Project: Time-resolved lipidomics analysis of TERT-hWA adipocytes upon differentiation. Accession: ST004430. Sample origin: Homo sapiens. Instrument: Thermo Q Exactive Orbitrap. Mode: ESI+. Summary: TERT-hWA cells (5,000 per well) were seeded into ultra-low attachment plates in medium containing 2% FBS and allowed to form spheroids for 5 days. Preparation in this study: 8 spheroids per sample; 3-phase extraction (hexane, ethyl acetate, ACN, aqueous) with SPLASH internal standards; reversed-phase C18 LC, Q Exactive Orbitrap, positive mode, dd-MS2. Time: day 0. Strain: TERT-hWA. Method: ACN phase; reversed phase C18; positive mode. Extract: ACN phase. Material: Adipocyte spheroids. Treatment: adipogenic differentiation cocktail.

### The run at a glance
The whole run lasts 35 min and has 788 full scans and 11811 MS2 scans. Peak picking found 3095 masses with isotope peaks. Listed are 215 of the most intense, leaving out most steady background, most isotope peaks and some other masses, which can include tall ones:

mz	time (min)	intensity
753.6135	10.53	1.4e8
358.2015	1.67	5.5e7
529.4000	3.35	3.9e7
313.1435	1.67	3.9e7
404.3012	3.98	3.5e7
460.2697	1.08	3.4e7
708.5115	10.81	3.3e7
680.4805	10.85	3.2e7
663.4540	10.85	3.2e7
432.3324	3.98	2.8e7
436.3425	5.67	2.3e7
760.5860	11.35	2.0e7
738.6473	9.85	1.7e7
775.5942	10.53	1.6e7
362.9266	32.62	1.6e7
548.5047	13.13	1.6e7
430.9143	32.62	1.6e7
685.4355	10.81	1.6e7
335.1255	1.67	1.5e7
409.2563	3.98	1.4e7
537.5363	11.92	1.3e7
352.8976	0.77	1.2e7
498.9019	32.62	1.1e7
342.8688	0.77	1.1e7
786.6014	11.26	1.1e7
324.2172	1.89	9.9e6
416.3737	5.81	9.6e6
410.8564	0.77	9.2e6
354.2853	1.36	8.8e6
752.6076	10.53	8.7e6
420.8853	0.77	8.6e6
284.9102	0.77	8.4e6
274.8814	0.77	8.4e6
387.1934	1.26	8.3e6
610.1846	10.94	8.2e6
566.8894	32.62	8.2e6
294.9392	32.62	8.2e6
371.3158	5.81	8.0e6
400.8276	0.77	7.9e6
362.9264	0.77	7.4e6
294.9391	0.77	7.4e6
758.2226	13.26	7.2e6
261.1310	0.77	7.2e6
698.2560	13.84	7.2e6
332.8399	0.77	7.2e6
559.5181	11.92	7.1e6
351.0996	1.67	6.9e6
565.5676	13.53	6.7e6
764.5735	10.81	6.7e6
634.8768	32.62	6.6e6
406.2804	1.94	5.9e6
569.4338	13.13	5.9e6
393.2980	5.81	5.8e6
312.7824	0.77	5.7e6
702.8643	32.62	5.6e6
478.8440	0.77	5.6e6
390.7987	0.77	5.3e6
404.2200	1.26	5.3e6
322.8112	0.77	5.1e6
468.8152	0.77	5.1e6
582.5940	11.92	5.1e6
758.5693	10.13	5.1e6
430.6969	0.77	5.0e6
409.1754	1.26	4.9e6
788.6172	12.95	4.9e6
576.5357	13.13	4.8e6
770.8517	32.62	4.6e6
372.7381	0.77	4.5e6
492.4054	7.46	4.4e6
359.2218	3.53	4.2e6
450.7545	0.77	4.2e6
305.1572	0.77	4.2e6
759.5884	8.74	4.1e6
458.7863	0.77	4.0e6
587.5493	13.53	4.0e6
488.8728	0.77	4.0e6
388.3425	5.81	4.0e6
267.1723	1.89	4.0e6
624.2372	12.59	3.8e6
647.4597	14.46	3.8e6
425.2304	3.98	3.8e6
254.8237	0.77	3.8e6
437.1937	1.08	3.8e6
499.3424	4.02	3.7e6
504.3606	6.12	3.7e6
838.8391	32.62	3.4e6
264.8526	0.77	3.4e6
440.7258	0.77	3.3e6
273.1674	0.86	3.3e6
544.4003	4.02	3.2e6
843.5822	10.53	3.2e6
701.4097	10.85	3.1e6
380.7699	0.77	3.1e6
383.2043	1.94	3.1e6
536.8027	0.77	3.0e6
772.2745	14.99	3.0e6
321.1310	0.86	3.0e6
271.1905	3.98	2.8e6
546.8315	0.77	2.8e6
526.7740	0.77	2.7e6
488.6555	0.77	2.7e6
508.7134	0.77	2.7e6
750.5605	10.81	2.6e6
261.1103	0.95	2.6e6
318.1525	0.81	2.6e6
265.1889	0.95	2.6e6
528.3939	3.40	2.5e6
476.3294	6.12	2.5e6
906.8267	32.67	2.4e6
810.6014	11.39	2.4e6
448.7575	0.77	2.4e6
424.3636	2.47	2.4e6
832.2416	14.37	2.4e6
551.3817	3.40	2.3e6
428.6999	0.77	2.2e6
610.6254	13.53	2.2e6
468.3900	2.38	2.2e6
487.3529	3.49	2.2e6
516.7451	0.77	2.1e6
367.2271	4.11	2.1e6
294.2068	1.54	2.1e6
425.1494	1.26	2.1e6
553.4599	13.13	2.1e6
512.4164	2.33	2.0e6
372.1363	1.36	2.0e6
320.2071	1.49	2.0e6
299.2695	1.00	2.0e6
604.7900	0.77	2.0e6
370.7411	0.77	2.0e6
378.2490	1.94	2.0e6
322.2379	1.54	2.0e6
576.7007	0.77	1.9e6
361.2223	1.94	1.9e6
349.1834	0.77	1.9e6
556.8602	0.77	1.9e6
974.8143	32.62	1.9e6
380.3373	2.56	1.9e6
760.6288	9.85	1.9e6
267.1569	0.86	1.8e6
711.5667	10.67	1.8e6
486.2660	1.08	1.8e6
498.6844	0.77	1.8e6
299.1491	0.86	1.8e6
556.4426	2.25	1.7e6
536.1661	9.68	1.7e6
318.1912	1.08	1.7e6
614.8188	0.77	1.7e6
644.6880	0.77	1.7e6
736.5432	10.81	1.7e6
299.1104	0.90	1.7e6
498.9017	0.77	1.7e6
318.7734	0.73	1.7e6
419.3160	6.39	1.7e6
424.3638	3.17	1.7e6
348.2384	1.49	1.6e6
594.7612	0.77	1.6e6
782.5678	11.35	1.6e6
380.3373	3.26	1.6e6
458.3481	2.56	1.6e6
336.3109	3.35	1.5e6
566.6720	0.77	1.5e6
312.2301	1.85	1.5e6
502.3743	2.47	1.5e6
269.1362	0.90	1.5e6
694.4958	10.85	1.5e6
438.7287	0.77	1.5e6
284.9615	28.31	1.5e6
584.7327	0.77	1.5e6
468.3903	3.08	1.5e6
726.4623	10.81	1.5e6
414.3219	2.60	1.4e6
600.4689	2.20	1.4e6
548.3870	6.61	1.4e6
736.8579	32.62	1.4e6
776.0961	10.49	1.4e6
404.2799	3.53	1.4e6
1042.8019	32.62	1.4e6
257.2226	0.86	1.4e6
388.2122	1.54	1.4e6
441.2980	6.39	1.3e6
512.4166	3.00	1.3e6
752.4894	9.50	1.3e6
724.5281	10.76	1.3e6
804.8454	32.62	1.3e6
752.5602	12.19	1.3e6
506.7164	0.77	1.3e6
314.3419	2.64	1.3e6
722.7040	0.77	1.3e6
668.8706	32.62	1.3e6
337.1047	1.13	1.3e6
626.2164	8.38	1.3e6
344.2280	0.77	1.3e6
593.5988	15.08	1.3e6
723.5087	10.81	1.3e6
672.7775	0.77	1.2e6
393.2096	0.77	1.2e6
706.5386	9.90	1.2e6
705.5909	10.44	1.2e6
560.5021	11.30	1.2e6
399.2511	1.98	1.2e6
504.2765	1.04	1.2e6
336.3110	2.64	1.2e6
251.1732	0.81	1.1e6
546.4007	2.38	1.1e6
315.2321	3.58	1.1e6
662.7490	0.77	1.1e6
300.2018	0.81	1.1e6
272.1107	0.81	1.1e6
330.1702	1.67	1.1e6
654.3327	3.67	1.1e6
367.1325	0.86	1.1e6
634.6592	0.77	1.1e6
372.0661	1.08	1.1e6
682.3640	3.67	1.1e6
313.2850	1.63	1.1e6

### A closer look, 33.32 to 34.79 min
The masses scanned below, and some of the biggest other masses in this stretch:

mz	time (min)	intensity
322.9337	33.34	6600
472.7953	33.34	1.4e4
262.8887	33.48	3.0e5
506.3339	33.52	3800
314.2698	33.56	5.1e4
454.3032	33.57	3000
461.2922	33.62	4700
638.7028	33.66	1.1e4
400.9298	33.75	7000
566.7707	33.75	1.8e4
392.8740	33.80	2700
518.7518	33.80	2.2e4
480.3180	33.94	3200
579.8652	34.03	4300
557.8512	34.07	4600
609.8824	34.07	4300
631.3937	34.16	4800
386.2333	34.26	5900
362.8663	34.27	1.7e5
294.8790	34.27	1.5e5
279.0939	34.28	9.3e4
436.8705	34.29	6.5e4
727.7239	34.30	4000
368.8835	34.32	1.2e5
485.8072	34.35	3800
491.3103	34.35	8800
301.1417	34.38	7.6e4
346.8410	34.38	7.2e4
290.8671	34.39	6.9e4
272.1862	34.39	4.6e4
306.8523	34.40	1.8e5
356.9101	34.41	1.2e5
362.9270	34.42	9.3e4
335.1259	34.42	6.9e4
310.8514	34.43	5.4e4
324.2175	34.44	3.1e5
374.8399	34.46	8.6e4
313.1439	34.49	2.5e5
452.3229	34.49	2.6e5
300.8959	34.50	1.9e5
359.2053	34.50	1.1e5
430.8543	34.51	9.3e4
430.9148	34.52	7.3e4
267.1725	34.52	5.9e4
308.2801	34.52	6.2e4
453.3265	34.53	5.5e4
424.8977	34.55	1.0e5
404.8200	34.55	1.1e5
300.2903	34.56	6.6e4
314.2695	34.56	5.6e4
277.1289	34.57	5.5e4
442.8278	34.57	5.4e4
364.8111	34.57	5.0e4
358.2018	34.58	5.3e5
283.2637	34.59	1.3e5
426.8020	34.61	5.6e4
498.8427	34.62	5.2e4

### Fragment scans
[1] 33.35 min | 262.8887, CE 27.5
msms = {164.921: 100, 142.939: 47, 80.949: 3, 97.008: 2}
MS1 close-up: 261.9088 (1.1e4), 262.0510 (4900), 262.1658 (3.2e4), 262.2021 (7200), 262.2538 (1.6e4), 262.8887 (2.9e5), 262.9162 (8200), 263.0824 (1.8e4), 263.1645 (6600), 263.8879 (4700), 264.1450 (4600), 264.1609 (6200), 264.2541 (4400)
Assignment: Reads as inorganic or metal-containing ion. (p = 0.80)

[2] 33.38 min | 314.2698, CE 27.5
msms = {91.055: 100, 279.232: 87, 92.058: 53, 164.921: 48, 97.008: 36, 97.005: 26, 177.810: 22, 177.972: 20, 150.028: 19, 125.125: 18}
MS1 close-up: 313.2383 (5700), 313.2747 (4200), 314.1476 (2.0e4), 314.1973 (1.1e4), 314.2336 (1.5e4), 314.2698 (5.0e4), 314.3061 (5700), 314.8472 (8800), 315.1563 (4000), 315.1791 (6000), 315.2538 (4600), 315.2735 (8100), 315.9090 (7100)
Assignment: Ion formula probably C18H36NO3+. This scan alone may not settle the call. Some main peaks are unassigned, so the spectrum may be mixed. The spectrum may be mixed.

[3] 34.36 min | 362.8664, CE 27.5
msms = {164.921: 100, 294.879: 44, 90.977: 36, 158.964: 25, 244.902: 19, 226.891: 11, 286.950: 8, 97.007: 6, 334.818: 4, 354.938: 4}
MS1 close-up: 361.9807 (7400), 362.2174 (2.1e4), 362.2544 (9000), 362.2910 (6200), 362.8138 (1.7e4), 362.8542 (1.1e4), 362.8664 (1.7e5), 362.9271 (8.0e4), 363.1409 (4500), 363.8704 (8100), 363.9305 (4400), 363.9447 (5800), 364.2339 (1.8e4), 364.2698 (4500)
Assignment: Reads as inorganic or metal-containing ion. (p = 0.80)

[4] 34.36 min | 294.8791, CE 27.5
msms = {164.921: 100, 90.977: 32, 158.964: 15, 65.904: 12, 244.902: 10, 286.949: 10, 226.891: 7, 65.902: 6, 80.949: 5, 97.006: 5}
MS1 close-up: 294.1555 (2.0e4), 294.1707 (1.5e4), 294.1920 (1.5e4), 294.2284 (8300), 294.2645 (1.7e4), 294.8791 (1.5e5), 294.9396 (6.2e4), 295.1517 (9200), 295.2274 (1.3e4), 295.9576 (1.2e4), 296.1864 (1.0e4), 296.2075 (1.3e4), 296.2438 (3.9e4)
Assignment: Reads as inorganic or metal-containing ion. (p = 0.80)

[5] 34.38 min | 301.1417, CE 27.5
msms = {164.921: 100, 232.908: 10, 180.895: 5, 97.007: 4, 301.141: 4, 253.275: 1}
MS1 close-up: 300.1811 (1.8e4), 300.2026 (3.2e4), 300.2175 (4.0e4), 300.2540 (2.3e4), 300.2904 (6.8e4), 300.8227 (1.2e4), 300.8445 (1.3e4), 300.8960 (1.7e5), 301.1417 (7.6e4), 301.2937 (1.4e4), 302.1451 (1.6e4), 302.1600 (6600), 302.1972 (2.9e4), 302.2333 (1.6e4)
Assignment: Ion formula C16H22NaO4+; adduct and structure open. This ion alone may not settle the call. Some main peaks are unassigned, so the spectrum may be mixed. The spectrum may be mixed.

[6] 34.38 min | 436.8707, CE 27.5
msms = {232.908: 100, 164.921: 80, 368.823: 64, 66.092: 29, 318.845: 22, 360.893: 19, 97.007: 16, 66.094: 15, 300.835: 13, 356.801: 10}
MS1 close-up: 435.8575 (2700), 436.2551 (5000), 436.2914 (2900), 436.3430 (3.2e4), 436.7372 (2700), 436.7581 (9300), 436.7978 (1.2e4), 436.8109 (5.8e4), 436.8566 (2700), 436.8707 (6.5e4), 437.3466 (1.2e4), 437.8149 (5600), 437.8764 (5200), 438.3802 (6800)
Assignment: Reads as inorganic or metal-containing ion. (p = 0.80) The spectrum may be mixed.

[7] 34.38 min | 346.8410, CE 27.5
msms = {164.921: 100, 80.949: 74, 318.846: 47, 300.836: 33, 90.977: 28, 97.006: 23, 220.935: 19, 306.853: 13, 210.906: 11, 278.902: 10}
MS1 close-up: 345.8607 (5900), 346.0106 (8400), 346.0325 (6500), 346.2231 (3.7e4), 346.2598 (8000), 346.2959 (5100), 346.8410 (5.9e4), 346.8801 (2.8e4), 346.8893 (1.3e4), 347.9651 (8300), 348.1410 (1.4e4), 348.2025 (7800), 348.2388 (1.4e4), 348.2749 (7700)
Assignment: Reads as inorganic or metal-containing ion. (p = 0.80)

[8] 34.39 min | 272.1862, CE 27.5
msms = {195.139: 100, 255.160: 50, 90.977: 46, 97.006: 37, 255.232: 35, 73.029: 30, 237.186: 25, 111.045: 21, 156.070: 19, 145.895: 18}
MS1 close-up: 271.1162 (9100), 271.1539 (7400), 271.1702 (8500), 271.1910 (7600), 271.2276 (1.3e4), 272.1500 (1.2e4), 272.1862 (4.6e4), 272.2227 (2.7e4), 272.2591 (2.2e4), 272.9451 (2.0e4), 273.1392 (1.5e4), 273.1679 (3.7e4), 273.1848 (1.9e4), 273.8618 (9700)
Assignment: Ion formula probably C14H26NO4+. The call may need more than this one scan. The spectrum may be mixed.

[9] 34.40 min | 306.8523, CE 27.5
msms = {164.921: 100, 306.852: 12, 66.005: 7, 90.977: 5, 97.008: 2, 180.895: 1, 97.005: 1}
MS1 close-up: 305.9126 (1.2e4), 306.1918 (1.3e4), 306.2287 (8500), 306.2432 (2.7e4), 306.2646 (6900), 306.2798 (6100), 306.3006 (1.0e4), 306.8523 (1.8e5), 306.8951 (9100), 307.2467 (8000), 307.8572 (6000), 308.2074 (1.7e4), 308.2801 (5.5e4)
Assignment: Reads as inorganic or metal-containing ion. (p = 0.80)

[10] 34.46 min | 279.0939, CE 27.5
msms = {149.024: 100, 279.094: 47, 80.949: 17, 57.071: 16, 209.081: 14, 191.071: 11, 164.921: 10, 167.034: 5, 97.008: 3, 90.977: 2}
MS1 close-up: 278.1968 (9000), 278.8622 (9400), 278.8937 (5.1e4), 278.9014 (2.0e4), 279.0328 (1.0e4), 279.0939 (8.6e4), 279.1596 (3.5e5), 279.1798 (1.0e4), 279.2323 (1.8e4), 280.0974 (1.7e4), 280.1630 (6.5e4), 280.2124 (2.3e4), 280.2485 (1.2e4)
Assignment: Ion formula probably C18H16OP+. Some main peaks are unassigned, so the spectrum may be mixed. The spectrum may be mixed.

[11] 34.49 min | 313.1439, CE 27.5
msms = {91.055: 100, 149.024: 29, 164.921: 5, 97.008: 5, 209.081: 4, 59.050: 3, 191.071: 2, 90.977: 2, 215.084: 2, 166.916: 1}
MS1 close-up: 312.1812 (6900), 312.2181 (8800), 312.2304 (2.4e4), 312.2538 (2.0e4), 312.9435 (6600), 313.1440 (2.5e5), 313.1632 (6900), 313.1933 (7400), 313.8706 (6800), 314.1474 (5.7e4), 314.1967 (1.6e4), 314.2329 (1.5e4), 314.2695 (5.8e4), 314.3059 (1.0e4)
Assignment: Likely Benzyl butyl phthalate, CCCCOC(=O)c1ccccc1C(=O)OCc1ccccc1 or a close isomer (C19H20O4, [M+H]+). (p = 0.82). Class: Benzene and substituted derivatives.
Peaks:
91.055 C7H7+
149.024 C8H5O3+ loss of C11H16O
209.081 C11H13O4+ loss of C8H8

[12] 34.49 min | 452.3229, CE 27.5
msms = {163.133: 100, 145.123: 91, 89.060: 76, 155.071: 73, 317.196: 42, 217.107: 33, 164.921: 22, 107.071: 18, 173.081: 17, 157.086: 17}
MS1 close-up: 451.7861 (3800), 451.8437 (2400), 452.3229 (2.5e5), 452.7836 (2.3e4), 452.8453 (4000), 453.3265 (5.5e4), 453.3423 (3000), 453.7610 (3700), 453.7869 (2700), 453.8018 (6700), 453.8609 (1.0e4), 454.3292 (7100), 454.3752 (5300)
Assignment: [M+NH4]+ of C22H42O8; best candidate, uncertain: Bis[2-(2-butoxyethoxy)ethyl] hexandioate, CCCCOCCOCCOC(=O)CCCCC(=O)OCCOCCOCCCC. (p = 0.69).
Peaks:
89.060 C4H9O2+
107.071 C4H11O3+
145.123 C8H17O2+
155.071 C8H11O3+
157.086 C8H13O3+
163.133 C8H19O3+
173.081 C8H13O4+
217.107 C10H17O5+
Structure candidates for C22H42O8 [M+NH4]+, most likely first:
Bis[2-(2-butoxyethoxy)ethyl] hexandioate, CCCCOCCOCCOC(=O)CCCCC(=O)OCCOCCOCCCC, p=0.69
not listed, p=0.31

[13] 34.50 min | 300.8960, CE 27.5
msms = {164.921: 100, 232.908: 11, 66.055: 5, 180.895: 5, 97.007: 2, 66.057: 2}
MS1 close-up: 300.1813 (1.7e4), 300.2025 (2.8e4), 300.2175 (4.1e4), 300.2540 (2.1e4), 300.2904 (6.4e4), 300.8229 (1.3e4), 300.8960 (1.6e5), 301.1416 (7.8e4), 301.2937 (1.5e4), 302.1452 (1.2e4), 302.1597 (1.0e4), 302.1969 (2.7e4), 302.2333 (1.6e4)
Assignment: Reads as inorganic or metal-containing ion. (p = 0.80)

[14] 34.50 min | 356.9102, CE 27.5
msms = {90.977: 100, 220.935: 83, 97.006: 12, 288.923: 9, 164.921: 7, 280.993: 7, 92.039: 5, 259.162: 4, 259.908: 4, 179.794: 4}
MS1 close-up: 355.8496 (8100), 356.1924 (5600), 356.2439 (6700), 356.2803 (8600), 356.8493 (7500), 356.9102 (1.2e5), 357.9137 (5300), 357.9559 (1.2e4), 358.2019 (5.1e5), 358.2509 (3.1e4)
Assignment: Reads as inorganic or metal-containing ion. This scan alone may not settle the call. (p = 0.78)

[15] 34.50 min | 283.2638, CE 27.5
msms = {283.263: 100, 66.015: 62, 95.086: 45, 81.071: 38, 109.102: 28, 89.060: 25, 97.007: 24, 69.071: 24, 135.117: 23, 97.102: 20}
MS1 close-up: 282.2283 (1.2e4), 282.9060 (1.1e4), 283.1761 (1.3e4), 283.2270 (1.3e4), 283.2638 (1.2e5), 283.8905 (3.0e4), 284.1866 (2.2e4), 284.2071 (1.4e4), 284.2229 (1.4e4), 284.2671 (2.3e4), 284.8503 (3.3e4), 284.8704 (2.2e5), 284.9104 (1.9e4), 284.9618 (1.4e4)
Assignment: C18H35O2+; most likely C18H34O2 as [M+H]+. No structure assigned. (p = 0.88).
Peaks:
69.071 C5H9+
81.071 C6H9+
95.086 C7H11+ loss of C11H24O2
97.102 C7H13+ loss of C11H22O2
109.102 C8H13+ loss of C10H22O2
135.117 C10H15+
283.263 C18H35O2+ precursor

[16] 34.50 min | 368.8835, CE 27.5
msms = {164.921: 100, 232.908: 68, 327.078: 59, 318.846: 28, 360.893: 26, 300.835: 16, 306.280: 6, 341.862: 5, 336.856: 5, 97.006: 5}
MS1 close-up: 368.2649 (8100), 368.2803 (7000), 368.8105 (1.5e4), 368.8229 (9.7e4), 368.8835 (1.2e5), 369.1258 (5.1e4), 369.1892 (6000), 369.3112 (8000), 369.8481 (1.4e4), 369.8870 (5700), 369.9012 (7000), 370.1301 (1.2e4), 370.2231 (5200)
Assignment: Reads as inorganic or metal-containing ion. (p = 0.80) The spectrum may be mixed.

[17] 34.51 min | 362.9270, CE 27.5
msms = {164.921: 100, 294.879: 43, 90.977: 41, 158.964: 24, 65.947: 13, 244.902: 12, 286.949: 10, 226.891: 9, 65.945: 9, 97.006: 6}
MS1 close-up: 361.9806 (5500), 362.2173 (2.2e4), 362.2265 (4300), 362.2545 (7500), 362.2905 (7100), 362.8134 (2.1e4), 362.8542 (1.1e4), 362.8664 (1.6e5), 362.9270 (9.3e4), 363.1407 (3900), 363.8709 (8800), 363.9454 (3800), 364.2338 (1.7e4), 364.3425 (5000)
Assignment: Reads as salt cluster ion. (p = 0.80) The spectrum may be mixed.

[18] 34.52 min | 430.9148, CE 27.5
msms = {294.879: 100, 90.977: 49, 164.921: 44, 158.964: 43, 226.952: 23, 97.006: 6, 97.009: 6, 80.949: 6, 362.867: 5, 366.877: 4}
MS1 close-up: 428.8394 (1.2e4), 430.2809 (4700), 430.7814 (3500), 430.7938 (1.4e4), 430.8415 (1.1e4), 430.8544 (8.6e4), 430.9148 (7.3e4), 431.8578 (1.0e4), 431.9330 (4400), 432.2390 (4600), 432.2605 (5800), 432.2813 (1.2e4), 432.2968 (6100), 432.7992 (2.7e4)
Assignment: Reads as salt cluster ion. (p = 0.80) The spectrum may be mixed.

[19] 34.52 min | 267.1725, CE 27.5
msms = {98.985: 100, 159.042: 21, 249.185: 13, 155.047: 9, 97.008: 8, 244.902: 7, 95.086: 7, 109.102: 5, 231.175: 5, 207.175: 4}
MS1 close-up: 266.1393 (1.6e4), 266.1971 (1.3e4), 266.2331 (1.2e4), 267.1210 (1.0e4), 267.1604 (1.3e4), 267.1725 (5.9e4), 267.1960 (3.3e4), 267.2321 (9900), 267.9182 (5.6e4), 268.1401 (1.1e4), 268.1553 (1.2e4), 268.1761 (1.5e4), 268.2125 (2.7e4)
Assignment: Likely Tributyl phosphate, CCCCOP(=O)(OCCCC)OCCCC or a close isomer (C12H27O4P, [M+H]+). (p = 0.73) Class: Organic phosphoric acids and derivatives. The spectrum may be mixed.
Peaks:
95.086 C7H11+
98.985 H4O4P+ loss of C12H24
109.102 C8H13+
155.047 C4H12O4P+ loss of C8H16
Structure candidates for C12H27O4P [M+H]+, most likely first:
Tributyl phosphate, CCCCOP(=O)(OCCCC)OCCCC, p=0.39
Triisobutyl phosphate, CC(C)COP(=O)(OCC(C)C)OCC(C)C, p=0.04
not listed, p=0.57

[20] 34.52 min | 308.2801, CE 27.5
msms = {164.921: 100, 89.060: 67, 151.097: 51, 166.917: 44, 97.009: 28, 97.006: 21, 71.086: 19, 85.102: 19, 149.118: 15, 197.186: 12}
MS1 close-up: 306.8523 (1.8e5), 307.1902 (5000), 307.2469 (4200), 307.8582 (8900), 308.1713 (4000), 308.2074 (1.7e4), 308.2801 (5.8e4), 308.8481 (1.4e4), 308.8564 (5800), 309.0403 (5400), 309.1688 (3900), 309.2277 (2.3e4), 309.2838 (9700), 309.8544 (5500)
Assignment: Ion formula probably C16H38NO4+. The call may need more than this one scan. Some main peaks are unassigned, so the spectrum may be mixed.

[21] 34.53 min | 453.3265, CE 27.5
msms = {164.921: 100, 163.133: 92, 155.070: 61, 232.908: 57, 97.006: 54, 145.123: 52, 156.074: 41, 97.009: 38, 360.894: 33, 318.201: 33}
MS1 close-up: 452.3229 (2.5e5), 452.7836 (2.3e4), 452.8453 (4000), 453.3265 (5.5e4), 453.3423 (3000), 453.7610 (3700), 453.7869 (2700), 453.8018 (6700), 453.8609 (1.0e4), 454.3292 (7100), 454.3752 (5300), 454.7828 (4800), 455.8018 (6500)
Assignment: Ion formula C22H46NO8+; adduct and structure open. The selected precursor is its M+1 isotope peak.

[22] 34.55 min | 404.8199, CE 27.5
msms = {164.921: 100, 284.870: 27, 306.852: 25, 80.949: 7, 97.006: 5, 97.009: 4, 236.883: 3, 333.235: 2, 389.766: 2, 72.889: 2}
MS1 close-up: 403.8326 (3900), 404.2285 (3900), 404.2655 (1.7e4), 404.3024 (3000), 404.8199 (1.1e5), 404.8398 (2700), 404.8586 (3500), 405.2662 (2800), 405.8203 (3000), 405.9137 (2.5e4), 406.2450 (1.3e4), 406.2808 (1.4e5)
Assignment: Reads as inorganic or metal-containing ion. (p = 0.80)

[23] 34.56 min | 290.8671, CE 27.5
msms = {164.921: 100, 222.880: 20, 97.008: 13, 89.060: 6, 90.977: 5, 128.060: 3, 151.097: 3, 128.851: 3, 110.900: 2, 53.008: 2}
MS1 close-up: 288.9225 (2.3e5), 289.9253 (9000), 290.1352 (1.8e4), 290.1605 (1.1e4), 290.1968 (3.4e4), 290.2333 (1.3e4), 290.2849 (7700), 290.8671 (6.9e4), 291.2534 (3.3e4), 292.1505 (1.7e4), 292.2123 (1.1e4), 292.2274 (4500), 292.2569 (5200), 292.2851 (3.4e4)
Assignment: Reads as inorganic or metal-containing ion. (p = 0.80)

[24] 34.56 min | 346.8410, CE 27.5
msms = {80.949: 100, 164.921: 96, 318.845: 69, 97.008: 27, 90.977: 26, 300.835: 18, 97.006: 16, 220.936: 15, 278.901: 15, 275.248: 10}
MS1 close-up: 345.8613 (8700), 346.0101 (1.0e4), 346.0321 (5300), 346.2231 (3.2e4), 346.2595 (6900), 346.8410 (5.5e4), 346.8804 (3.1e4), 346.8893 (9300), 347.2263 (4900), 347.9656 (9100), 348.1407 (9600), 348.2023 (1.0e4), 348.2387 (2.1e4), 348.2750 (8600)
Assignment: Reads as inorganic or metal-containing ion. (p = 0.80)

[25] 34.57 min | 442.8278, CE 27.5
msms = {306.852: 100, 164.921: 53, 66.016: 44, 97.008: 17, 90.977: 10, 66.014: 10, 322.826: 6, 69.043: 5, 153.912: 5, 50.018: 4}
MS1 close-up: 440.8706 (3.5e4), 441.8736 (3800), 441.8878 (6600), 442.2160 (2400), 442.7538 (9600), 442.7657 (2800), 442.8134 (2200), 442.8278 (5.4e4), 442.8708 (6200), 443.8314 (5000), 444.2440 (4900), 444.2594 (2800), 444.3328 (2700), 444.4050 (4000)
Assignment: Reads as inorganic or metal-containing ion. (p = 0.80)

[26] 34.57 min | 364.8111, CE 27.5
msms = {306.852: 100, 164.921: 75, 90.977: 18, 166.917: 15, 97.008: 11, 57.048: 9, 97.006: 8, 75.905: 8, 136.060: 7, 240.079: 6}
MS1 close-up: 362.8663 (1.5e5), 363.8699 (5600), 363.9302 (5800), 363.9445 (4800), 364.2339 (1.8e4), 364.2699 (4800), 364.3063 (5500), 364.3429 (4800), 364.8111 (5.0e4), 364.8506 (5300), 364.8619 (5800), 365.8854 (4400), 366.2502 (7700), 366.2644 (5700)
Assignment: Reads as inorganic or metal-containing ion. (p = 0.80)

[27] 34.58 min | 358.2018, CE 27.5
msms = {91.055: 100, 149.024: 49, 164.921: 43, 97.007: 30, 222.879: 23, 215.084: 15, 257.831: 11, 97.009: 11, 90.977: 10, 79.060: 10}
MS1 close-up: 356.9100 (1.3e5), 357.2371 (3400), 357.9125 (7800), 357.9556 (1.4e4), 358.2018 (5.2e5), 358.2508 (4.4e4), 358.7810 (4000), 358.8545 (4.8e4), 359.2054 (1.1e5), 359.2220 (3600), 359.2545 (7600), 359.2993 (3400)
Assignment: Ion formula probably C21H28NO4+. This scan alone may not settle the call. (p = 0.80).
Peaks:
91.055 C7H7+
149.024 C8H5O3+

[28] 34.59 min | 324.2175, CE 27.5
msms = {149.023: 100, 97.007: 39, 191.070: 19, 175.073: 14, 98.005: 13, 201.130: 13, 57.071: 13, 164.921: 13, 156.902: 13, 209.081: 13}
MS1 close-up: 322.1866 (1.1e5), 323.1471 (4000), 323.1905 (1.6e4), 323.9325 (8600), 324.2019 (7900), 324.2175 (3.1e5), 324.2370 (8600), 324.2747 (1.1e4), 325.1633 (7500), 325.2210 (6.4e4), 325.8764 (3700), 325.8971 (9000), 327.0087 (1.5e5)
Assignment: Ion formula probably C18H30NO4+. Some main peaks are unassigned, so the spectrum may be mixed.

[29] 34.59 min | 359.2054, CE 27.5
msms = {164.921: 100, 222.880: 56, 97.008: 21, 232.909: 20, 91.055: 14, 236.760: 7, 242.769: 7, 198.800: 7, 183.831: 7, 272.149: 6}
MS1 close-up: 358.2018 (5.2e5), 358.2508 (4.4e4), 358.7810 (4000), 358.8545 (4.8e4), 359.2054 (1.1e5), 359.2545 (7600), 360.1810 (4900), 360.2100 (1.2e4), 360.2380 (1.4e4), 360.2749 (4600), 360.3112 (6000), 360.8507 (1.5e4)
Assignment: Ion formula probably C21H28NO4+. The selected precursor is its M+1 isotope peak.

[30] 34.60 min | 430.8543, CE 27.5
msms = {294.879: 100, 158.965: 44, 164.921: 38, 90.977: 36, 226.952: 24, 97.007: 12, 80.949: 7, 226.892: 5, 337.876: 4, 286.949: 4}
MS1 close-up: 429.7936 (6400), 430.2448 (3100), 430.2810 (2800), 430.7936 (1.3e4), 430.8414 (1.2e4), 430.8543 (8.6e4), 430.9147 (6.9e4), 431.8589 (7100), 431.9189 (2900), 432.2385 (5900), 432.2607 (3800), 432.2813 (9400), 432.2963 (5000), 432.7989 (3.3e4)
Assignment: Reads as inorganic or metal-containing ion. (p = 0.80) The spectrum may be mixed.

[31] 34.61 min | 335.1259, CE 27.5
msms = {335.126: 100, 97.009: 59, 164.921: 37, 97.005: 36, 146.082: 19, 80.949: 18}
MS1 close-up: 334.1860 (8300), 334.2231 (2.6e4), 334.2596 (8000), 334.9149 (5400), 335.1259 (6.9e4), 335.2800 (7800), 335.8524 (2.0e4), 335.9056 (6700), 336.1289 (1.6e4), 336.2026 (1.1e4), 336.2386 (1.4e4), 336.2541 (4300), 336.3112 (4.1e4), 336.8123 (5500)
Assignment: Ion formula C19H20NaO4+; adduct and structure open. This ion alone may not settle the call.

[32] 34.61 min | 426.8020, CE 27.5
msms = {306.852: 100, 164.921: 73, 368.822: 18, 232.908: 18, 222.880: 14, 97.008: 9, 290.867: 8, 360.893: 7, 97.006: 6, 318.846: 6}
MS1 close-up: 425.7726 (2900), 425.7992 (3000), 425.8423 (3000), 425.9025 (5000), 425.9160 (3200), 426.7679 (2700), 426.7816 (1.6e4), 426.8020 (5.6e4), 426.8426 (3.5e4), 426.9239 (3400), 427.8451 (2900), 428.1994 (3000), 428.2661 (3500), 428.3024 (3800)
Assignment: Reads as inorganic or metal-containing ion. (p = 0.80) The spectrum may be mixed.

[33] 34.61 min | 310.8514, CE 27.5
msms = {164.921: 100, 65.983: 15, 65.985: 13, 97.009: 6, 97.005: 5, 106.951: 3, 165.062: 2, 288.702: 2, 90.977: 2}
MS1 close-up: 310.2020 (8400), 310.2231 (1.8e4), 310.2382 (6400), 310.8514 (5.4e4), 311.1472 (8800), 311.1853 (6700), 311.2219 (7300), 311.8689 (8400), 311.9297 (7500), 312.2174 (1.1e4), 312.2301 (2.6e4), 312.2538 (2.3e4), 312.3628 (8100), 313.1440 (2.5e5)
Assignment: Reads as inorganic or metal-containing ion. This scan alone may not settle the call. (p = 0.78)

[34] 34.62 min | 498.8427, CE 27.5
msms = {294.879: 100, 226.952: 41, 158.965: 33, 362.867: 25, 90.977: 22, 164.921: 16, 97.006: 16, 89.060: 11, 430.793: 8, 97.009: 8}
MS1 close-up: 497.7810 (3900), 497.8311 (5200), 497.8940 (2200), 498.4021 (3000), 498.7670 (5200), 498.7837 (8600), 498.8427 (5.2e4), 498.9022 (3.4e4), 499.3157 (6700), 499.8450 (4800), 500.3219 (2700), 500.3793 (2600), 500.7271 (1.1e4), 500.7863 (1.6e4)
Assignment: Reads as inorganic or metal-containing ion. (p = 0.80) The spectrum may be mixed.

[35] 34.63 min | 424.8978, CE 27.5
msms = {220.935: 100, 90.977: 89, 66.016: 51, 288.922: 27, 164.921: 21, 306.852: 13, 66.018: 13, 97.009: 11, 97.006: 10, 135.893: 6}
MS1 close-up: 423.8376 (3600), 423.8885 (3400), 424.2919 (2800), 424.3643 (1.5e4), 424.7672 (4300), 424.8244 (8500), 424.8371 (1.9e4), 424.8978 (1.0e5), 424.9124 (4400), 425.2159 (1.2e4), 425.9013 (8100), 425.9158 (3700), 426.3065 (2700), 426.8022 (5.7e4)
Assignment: Reads as inorganic or metal-containing ion. (p = 0.80)

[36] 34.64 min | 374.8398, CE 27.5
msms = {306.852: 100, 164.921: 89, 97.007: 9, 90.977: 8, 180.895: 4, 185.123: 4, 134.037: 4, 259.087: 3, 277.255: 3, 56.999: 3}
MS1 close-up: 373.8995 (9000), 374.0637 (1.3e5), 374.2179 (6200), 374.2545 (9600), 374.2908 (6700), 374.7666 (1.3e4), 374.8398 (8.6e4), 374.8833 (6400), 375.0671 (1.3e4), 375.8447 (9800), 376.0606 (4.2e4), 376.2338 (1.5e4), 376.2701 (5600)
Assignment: Reads as inorganic or metal-containing ion. (p = 0.80)

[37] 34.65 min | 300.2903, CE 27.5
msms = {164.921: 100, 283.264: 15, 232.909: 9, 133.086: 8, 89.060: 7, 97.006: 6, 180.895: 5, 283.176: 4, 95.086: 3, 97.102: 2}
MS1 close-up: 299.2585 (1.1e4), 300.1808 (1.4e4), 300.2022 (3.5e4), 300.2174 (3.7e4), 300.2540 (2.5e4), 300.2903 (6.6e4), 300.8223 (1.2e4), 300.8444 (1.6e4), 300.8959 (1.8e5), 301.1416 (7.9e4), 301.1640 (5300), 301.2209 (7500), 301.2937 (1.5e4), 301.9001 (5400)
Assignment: Ion formula probably C18H38NO2+. Some main peaks are unassigned, so the spectrum may be mixed. The spectrum may be mixed.

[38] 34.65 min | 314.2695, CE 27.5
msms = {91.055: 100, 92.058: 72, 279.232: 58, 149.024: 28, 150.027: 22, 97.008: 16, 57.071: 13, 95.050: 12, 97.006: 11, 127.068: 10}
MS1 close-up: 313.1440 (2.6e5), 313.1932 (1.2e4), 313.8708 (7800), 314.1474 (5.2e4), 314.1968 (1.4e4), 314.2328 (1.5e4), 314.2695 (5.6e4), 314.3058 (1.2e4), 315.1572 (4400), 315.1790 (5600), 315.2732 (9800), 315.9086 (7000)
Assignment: A weak lead: FA 18:2;O, C18H32O3, [M+NH4]+. (p = 0.51) The spectrum may be mixed.
Peaks:
57.071 C4H9+
91.055 C7H7+
95.050 C6H7O+
279.232 C18H31O2+ loss of H2O + NH3

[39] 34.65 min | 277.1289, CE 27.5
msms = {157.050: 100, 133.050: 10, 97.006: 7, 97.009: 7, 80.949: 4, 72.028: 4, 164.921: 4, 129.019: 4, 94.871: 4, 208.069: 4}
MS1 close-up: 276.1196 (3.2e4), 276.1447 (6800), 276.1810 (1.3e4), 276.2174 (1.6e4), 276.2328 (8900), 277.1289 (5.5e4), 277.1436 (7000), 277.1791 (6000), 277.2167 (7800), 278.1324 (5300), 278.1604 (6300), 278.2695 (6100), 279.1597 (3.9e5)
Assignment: [M+H]+ of C12H20O7, probably Triethyl citrate, CCOC(=O)CC(O)(CC(=O)OCC)C(=O)OCC. This scan alone may not settle the call. (p = 0.88).
Peaks:
129.019 C5H5O4+ loss of C7H16O3
133.050 C5H9O4+ loss of C7H12O3
157.050 C7H9O4+ loss of C5H12O3
Structure candidates for C12H20O7 [M+H]+, most likely first:
Triethyl citrate, CCOC(=O)CC(O)(CC(=O)OCC)C(=O)OCC, p=0.88
not listed, p=0.12

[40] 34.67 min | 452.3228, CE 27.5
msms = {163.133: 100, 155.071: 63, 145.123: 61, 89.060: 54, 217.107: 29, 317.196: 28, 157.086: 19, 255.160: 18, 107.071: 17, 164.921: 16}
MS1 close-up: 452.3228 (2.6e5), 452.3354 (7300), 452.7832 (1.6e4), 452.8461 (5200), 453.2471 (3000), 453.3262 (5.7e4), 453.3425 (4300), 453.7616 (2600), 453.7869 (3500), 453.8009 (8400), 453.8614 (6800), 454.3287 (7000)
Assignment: [M+NH4]+ of C22H42O8; best candidate, uncertain: Bis[2-(2-butoxyethoxy)ethyl] hexandioate, CCCCOCCOCCOC(=O)CCCCC(=O)OCCOCCOCCCC. (p = 0.69).
Peaks:
89.060 C4H9O2+
107.071 C4H11O3+
145.123 C8H17O2+
155.071 C8H11O3+
157.086 C8H13O3+
163.133 C8H19O3+
217.107 C10H17O5+
Structure candidates for C22H42O8 [M+NH4]+, most likely first:
Bis[2-(2-butoxyethoxy)ethyl] hexandioate, CCCCOCCOCCOC(=O)CCCCC(=O)OCCOCCOCCCC, p=0.69
not listed, p=0.31

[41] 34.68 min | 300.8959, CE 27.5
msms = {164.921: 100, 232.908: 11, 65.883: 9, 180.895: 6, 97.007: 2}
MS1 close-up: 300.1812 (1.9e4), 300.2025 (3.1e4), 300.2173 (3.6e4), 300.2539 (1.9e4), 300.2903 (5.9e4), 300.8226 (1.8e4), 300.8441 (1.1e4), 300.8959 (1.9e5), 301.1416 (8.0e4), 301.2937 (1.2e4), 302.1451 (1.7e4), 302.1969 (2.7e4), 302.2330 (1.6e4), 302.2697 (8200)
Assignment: Reads as inorganic or metal-containing ion. (p = 0.80)

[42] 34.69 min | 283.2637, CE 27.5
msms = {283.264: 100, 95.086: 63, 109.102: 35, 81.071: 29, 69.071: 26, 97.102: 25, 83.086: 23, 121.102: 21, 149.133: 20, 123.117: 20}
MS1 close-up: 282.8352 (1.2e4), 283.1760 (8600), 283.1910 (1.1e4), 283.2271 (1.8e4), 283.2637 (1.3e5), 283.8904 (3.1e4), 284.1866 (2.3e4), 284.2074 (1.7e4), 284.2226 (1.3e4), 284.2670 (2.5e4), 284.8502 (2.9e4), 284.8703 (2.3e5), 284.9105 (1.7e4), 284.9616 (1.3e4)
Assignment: C18H35O2+; most likely C18H34O2 as [M+H]+. No structure assigned. (p = 0.79).
Peaks:
69.071 C5H9+
81.071 C6H9+
83.086 C6H11+
95.086 C7H11+ loss of C11H24O2
97.102 C7H13+ loss of C11H22O2
109.102 C8H13+ loss of C10H22O2
121.102 C9H13+
123.117 C9H15+ loss of C9H20O2
149.133 C11H17+
283.264 C18H35O2+ precursor

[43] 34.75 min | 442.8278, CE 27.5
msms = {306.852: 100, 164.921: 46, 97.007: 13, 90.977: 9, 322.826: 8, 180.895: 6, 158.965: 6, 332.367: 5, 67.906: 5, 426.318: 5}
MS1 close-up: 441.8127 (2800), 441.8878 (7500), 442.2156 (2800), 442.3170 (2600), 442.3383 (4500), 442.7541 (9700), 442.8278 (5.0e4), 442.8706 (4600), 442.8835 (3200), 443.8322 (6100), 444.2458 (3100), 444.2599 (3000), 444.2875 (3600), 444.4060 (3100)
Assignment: Reads as inorganic or metal-containing ion. (p = 0.80)

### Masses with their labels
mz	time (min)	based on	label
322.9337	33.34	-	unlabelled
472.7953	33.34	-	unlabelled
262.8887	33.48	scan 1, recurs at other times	probably an inorganic or metal-containing ion (perhaps background, or a peak's tail)
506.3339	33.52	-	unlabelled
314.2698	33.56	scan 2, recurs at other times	tentatively C18H36NO3+ (the spectrum may be mixed) (perhaps background, or a peak's tail)
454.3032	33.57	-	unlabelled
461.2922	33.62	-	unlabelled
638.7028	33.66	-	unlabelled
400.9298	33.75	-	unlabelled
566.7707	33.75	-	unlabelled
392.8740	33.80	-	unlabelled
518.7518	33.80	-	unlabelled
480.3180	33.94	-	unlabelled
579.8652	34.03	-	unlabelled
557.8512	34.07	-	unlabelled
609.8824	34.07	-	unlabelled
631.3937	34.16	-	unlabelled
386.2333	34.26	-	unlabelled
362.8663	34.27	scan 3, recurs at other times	probably an inorganic or metal-containing ion (perhaps background, or a peak's tail)
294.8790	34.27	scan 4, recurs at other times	probably an inorganic or metal-containing ion (perhaps background, or a peak's tail)
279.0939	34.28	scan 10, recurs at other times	tentatively C18H16OP+ (the spectrum may be mixed) (perhaps background, or a peak's tail)
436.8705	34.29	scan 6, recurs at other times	probably an inorganic or metal-containing ion (perhaps background, or a peak's tail)
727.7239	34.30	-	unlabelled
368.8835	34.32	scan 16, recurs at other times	probably an inorganic or metal-containing ion (perhaps background, or a peak's tail)
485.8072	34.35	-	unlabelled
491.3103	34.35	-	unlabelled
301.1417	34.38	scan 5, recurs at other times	probably C16H22NaO4+ (the spectrum may be mixed) (perhaps background, or a peak's tail)
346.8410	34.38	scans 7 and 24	probably an inorganic or metal-containing ion
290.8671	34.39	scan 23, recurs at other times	probably an inorganic or metal-containing ion (perhaps background, or a peak's tail)
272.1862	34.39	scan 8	tentatively C14H26NO4+ (the spectrum may be mixed)
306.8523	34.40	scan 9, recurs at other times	probably an inorganic or metal-containing ion (perhaps background, or a peak's tail)
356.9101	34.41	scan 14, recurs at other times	probably an inorganic or metal-containing ion (perhaps background, or a peak's tail)
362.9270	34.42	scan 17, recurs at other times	probably a salt cluster ion (perhaps background, or a peak's tail)
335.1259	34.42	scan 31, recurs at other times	probably C19H20NaO4+ (perhaps background, or a peak's tail)
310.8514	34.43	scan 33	probably an inorganic or metal-containing ion
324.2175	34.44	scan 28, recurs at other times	tentatively C18H30NO4+ (the spectrum may be mixed) (perhaps background, or a peak's tail)
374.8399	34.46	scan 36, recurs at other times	probably an inorganic or metal-containing ion (perhaps background, or a peak's tail)
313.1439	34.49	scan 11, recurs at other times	likely Benzyl butyl phthalate or an isomer, C19H20O4 [M+H]+, usually a lab contaminant (perhaps background, or a peak's tail)
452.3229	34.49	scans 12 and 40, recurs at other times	tentatively Bis[2-(2-butoxyethoxy)ethyl] hexandioate, C22H42O8 [M+NH4]+, usually a lab contaminant (perhaps background, or a peak's tail)
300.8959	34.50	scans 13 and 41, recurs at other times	probably an inorganic or metal-containing ion (perhaps background, or a peak's tail)
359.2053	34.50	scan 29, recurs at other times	perhaps an isotope peak of C21H28NO4+ (perhaps background, or a peak's tail)
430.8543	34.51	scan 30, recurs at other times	probably an inorganic or metal-containing ion (perhaps background, or a peak's tail)
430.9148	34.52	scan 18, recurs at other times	probably a salt cluster ion (perhaps background, or a peak's tail)
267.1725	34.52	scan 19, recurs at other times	likely Tributyl phosphate or an isomer, C12H27O4P [M+H]+ (the spectrum may be mixed), usually a lab contaminant (perhaps background, or a peak's tail)
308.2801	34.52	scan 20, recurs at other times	tentatively C16H38NO4+ (the spectrum may be mixed) (perhaps background, or a peak's tail)
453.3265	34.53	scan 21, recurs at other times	perhaps an isotope peak of C22H46NO8+ (perhaps background, or a peak's tail)
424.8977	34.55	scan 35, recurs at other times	probably an inorganic or metal-containing ion (perhaps background, or a peak's tail)
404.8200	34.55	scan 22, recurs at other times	probably an inorganic or metal-containing ion (perhaps background, or a peak's tail)
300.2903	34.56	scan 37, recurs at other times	tentatively C18H38NO2+ (the spectrum may be mixed) (perhaps background, or a peak's tail)
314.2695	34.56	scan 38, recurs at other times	tentatively FA 18:2;O, C18H32O3 [M+NH4]+ (the spectrum may be mixed) (perhaps background, or a peak's tail)
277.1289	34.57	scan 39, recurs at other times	likely Triethyl citrate, C12H20O7 [M+H]+, usually a lab contaminant (perhaps background, or a peak's tail)
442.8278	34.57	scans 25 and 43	probably an inorganic or metal-containing ion
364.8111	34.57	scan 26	probably an inorganic or metal-containing ion
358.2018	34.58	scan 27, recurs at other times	tentatively C21H28NO4+ (perhaps background, or a peak's tail)
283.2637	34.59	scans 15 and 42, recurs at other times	probably C18H34O2 [M+H]+ (perhaps background, or a peak's tail)
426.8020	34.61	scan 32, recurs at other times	probably an inorganic or metal-containing ion (perhaps background, or a peak's tail)
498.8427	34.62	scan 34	probably an inorganic or metal-containing ion